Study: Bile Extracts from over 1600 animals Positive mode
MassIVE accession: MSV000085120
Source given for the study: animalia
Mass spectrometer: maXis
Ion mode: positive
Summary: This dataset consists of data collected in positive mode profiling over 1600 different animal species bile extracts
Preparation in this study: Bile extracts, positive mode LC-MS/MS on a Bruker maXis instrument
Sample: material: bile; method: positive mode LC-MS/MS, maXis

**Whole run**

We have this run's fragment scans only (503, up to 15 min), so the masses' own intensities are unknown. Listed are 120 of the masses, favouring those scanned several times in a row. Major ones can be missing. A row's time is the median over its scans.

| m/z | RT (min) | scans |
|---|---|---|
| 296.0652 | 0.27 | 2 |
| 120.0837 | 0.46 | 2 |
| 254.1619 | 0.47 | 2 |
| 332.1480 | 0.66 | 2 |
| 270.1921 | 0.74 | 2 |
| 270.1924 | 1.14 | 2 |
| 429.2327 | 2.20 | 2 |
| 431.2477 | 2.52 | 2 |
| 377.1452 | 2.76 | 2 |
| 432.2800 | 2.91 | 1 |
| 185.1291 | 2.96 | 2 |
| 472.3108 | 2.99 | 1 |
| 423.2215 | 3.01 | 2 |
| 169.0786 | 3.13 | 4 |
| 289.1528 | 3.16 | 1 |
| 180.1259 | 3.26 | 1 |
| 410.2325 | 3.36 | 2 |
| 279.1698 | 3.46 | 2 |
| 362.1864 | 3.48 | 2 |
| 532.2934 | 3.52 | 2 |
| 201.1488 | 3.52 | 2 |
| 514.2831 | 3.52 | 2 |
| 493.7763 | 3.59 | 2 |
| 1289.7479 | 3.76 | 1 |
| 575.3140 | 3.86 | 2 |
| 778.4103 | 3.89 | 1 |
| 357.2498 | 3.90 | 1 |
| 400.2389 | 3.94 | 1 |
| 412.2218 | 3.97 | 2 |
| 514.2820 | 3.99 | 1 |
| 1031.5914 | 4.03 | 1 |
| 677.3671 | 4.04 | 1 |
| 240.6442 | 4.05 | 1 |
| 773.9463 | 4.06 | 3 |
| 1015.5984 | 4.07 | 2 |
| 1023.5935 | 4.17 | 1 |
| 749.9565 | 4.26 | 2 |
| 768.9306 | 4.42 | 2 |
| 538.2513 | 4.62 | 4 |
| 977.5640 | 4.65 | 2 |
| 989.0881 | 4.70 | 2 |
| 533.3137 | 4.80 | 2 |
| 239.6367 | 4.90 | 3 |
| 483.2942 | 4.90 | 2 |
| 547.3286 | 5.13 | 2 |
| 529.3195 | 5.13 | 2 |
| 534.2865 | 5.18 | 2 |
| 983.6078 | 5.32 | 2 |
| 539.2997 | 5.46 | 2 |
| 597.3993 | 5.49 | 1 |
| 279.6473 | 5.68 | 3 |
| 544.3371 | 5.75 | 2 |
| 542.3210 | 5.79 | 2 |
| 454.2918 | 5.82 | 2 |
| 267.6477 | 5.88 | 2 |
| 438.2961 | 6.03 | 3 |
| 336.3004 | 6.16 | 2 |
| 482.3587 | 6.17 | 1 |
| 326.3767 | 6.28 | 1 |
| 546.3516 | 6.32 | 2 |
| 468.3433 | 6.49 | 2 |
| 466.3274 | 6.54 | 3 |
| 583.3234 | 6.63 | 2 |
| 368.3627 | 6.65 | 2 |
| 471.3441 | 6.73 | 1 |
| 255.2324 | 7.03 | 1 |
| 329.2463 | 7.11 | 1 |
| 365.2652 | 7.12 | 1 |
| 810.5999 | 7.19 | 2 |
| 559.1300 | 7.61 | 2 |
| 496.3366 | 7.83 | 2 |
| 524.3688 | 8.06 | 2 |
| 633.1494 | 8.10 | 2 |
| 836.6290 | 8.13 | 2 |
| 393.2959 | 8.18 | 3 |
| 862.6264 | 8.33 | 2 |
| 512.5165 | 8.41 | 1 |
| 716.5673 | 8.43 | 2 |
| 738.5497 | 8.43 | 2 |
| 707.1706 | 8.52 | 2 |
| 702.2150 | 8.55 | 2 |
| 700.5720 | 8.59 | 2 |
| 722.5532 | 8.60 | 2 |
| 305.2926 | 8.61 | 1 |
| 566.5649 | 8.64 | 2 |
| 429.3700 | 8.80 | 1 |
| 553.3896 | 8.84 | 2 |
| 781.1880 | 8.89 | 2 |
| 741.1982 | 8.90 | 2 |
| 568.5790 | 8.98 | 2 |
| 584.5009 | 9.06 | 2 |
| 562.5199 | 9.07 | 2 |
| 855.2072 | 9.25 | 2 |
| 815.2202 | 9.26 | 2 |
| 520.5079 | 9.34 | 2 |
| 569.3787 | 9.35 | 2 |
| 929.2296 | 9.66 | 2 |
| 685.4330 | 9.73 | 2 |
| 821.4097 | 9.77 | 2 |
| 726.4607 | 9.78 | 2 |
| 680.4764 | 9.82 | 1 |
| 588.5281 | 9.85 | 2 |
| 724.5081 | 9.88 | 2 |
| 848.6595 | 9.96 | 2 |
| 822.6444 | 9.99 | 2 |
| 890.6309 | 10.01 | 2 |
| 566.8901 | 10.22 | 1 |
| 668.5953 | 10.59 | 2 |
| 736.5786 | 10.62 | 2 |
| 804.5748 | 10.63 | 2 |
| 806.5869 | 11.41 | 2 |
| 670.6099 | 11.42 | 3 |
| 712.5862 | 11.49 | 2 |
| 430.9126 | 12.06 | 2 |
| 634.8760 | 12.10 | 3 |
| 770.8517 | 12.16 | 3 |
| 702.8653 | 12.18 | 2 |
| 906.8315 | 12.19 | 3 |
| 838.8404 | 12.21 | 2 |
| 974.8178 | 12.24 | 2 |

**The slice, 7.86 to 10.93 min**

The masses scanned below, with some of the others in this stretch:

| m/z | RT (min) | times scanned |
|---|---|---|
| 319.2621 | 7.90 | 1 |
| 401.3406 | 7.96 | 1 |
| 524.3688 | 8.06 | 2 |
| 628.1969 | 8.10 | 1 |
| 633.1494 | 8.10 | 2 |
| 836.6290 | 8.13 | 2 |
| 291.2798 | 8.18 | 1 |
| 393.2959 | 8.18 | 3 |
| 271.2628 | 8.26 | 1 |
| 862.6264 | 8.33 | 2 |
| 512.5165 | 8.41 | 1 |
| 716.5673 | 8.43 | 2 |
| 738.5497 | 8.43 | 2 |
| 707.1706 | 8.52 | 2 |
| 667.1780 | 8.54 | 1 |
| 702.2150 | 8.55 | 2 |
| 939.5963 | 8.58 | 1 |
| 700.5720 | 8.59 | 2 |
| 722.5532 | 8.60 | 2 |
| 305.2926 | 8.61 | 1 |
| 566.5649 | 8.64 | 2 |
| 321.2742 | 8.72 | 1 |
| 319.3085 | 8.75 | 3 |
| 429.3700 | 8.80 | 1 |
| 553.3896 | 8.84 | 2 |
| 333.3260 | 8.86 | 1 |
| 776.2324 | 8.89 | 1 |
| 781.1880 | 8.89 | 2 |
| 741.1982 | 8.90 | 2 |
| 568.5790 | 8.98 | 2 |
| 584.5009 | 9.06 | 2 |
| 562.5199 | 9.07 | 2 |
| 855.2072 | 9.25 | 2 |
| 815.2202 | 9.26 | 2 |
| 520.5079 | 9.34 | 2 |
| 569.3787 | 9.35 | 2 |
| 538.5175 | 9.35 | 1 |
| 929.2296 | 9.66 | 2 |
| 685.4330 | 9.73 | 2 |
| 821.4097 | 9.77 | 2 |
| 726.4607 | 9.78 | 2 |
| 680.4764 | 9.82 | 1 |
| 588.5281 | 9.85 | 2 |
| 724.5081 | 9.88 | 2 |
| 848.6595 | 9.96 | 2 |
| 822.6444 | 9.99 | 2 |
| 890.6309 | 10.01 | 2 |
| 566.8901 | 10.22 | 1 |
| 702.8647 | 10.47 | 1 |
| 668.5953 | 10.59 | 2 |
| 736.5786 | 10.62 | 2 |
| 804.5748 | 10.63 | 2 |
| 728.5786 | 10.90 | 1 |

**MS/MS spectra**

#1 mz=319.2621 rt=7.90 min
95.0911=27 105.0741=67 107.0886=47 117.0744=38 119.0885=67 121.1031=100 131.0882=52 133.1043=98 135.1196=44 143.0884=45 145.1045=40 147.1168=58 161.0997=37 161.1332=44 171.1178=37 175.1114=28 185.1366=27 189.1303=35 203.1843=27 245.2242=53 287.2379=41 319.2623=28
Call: Neutral losses: CH4O to 287.2379. Low-mass fragments fit 161.1332 C12H17+.

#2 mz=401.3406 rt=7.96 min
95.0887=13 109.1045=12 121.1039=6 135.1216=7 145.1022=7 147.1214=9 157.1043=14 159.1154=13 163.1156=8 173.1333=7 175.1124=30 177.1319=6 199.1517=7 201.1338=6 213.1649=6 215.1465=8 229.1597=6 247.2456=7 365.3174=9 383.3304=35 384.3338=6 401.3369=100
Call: Neutral losses: H2O to 383.3304. Low-mass fragments fit 173.1333 C13H17+, 145.1022 C11H13+.

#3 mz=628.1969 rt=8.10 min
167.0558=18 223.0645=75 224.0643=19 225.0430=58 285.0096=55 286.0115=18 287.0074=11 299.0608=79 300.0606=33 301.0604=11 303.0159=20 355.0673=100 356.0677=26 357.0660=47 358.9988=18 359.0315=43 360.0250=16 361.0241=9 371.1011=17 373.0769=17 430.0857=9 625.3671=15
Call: Reads as siloxane background ion. Confidence 0.95.

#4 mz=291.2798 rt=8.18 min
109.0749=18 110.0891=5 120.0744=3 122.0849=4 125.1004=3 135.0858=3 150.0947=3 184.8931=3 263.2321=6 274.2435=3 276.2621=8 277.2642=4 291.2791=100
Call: The ion is C19H35N2+. A better scan would help confirm this.

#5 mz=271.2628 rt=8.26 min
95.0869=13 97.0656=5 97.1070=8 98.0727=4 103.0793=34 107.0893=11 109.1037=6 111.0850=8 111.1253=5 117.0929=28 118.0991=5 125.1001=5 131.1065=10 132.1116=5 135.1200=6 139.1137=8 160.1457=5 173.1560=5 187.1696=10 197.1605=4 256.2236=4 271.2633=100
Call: The ion is C17H35O2+.

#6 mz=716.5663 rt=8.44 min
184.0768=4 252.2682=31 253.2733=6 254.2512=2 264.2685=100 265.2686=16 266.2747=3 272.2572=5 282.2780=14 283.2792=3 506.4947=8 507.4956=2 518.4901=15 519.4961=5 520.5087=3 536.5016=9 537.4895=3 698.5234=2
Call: Likely the lipid HexCer 34:1;O3 (C40H77NO9, [M+H]+). Confidence 0.71.
Peak formulas, by exact mass: m/z 536.5016 C34H66NO3+ (C6H12O6 lost); m/z 518.4901 C34H64NO2+ (C6H14O7 lost); m/z 506.4947 C33H64NO2+; m/z 282.2780 C18H36NO+; m/z 272.2572 C16H34NO2+; m/z 264.2685 C18H34N+; m/z 252.2682 C17H34N+

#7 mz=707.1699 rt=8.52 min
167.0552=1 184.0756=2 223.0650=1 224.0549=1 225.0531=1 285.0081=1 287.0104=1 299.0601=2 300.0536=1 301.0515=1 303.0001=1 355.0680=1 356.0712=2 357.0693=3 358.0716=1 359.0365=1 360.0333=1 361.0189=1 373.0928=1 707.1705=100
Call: Reads as siloxane background ion. Confidence 0.95.

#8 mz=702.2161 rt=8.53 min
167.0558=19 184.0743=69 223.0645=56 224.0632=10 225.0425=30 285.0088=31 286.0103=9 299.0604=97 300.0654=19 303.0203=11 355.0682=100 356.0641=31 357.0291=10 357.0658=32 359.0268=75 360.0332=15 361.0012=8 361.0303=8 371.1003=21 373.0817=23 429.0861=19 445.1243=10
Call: Reads as siloxane background ion. Confidence 0.95.

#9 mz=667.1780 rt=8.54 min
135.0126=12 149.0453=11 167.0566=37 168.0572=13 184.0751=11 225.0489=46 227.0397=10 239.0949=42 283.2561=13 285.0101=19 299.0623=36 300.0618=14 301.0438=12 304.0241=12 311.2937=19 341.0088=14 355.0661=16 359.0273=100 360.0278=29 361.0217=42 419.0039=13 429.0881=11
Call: Reads as siloxane background ion. A better scan would help confirm this. Confidence 0.93.

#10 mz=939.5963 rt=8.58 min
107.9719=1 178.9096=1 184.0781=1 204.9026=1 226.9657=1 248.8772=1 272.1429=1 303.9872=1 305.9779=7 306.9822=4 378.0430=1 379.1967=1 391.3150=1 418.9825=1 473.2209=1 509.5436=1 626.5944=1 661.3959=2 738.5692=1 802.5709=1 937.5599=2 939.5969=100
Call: Tentatively the lipid PI 40:3 (C49H89O13P, [M+Na]+). A better scan would help confirm this. Confidence 0.69.

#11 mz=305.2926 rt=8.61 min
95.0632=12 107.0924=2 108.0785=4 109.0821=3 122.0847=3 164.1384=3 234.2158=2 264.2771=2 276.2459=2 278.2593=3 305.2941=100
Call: Ion formula probably C20H37N2+. A better scan would help confirm this.

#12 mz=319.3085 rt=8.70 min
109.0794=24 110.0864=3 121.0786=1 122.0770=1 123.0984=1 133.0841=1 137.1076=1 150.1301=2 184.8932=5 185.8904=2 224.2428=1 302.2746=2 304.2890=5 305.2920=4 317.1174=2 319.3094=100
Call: Ion formula probably C21H39N2+. A better scan would help confirm this.

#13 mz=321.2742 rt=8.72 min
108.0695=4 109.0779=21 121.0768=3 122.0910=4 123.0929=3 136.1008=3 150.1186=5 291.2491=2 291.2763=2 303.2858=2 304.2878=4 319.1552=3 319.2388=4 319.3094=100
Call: Ion formula probably C19H38NaO2+. Another ion of the same compound would help confirm this. Much of the strong signal is not assigned to this ion.

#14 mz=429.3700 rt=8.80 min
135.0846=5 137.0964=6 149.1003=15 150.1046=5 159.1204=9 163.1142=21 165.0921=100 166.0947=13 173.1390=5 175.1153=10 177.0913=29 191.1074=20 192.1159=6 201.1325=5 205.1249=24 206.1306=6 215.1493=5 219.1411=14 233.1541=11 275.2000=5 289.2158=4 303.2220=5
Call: The ion is C29H49O2+. A better scan would help confirm this. Confidence 0.94.
Peak formulas, by exact mass: m/z 289.2158 C19H29O2+ (C10H20 lost); m/z 275.2000 C18H27O2+ (C11H22 lost); m/z 233.1541 C15H21O2+ (C14H28 lost); m/z 191.1074 C12H15O2+; m/z 177.0913 C11H13O2+; m/z 165.0921 C10H13O2+; m/z 137.0964 C9H13O+

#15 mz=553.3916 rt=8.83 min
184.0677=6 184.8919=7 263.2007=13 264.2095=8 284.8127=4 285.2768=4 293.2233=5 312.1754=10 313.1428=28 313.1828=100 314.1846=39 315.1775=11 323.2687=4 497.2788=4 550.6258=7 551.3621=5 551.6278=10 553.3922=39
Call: Ion formula probably C30H58NaO5S+. Confidence 0.71.
Possible structures for C30H58O5S [M+Na]+ (probability): Didodecyl 3,3'-sulphinylbispropionate, CCCCCCCCCCCCOC(=O)CC[S+]([O-])CCC(=O)OCCCCCCCCCCCC (0.37); something else (0.63)
Peak formulas, by exact mass: m/z 553.3922 C30H58NaO5S+ precursor; m/z 313.1428 C14H26NaO4S+

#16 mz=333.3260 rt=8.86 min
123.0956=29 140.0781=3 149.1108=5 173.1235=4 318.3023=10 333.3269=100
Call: Ion formula probably C22H41N2+. A better scan would help confirm this.

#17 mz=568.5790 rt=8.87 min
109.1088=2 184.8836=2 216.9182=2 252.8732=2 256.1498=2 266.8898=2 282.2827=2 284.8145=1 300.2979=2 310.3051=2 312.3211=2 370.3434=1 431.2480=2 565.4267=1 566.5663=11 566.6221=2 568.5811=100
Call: Reads as inorganic or metal-containing ion. A better scan would help confirm this. Confidence 0.75.

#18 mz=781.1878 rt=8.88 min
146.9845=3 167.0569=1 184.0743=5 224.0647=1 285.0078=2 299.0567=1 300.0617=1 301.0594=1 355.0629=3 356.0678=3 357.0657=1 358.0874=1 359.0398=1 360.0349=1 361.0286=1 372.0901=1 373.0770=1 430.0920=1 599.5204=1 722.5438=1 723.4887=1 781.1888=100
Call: Reads as siloxane background ion. A better scan would help confirm this. Confidence 0.93.

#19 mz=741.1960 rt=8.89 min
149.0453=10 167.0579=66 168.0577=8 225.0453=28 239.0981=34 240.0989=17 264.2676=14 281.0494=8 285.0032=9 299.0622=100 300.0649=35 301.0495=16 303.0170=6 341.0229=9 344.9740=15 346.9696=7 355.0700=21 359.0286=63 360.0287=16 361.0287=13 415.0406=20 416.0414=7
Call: Reads as siloxane background ion. Confidence 0.95.

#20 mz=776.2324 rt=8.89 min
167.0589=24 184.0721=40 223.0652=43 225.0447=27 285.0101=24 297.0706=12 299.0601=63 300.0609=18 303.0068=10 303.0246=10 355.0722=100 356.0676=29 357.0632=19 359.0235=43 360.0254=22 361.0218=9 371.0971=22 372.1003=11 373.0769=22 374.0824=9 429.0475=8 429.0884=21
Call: Reads as siloxane background ion. Confidence 0.95.

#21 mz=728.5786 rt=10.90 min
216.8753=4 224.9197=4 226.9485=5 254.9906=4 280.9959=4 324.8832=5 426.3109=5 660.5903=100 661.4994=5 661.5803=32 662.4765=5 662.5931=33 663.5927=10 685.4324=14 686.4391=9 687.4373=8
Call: Ranked ion formulas (unconfirmed): C45H78NO6+ 0.14.

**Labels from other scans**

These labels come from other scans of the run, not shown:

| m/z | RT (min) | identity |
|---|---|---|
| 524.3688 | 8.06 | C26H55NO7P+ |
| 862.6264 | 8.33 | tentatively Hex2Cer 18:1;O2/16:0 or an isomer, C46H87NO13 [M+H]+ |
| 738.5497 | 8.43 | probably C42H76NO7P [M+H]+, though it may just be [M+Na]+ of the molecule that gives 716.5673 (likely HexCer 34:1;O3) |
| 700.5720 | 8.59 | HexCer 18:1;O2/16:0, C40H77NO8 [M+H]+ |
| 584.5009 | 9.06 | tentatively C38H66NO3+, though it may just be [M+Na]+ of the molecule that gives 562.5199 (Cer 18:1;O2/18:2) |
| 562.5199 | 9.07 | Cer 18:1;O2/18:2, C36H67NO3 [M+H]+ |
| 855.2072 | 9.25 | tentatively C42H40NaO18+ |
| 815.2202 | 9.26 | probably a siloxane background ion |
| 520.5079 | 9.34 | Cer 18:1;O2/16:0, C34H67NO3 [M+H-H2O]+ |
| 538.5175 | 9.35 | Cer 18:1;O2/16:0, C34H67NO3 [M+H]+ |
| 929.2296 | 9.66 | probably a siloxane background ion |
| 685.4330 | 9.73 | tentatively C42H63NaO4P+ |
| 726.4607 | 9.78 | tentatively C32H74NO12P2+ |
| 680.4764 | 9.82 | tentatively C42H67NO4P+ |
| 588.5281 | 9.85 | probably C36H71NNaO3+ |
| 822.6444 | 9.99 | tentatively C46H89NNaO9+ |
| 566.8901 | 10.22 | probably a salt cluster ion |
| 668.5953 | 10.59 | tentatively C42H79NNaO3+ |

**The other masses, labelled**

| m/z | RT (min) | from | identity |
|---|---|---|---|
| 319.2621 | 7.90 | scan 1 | unassigned |
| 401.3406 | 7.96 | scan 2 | unassigned |
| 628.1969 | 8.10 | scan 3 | probably a siloxane background ion |
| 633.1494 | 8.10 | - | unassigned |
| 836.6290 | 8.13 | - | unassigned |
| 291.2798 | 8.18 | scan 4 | probably C19H35N2+ |
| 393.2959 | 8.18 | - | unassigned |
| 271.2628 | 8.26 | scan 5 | probably C17H35O2+ |
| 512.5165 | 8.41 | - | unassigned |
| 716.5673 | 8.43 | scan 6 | likely HexCer 34:1;O3, C40H77NO9 [M+H]+ |
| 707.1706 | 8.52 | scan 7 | probably a siloxane background ion |
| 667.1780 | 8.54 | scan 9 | probably a siloxane background ion |
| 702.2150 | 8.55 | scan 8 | probably a siloxane background ion |
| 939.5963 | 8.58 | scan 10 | tentatively PI 40:3, C49H89O13P [M+Na]+ |
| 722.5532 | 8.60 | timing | probably [M+Na]+ of the molecule that gives 700.5720 (HexCer 18:1;O2/16:0) |
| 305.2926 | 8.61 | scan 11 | tentatively C20H37N2+ |
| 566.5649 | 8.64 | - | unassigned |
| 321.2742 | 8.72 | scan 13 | tentatively C19H38NaO2+ (the spectrum may be mixed) |
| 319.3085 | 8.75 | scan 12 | tentatively C21H39N2+ |
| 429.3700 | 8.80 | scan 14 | probably C29H49O2+ |
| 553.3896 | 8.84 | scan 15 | tentatively C30H58NaO5S+ |
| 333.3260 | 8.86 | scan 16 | tentatively C22H41N2+ |
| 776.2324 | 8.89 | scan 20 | probably a siloxane background ion |
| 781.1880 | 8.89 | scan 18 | probably a siloxane background ion |
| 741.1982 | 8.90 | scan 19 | probably a siloxane background ion |
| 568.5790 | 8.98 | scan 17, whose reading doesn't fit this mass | unassigned |
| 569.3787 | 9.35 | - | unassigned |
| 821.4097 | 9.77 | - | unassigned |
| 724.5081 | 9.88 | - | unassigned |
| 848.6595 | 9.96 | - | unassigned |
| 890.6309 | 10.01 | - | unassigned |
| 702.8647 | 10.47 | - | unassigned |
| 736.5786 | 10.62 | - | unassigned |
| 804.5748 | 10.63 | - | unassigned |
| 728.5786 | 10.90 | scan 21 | unassigned |

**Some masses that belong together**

- At 8.59 min, 2 masses probably come from one molecule, HexCer 18:1;O2/16:0 (C40H77NO8): 700.5720 [M+H]+ and 722.5532 [M+Na]+.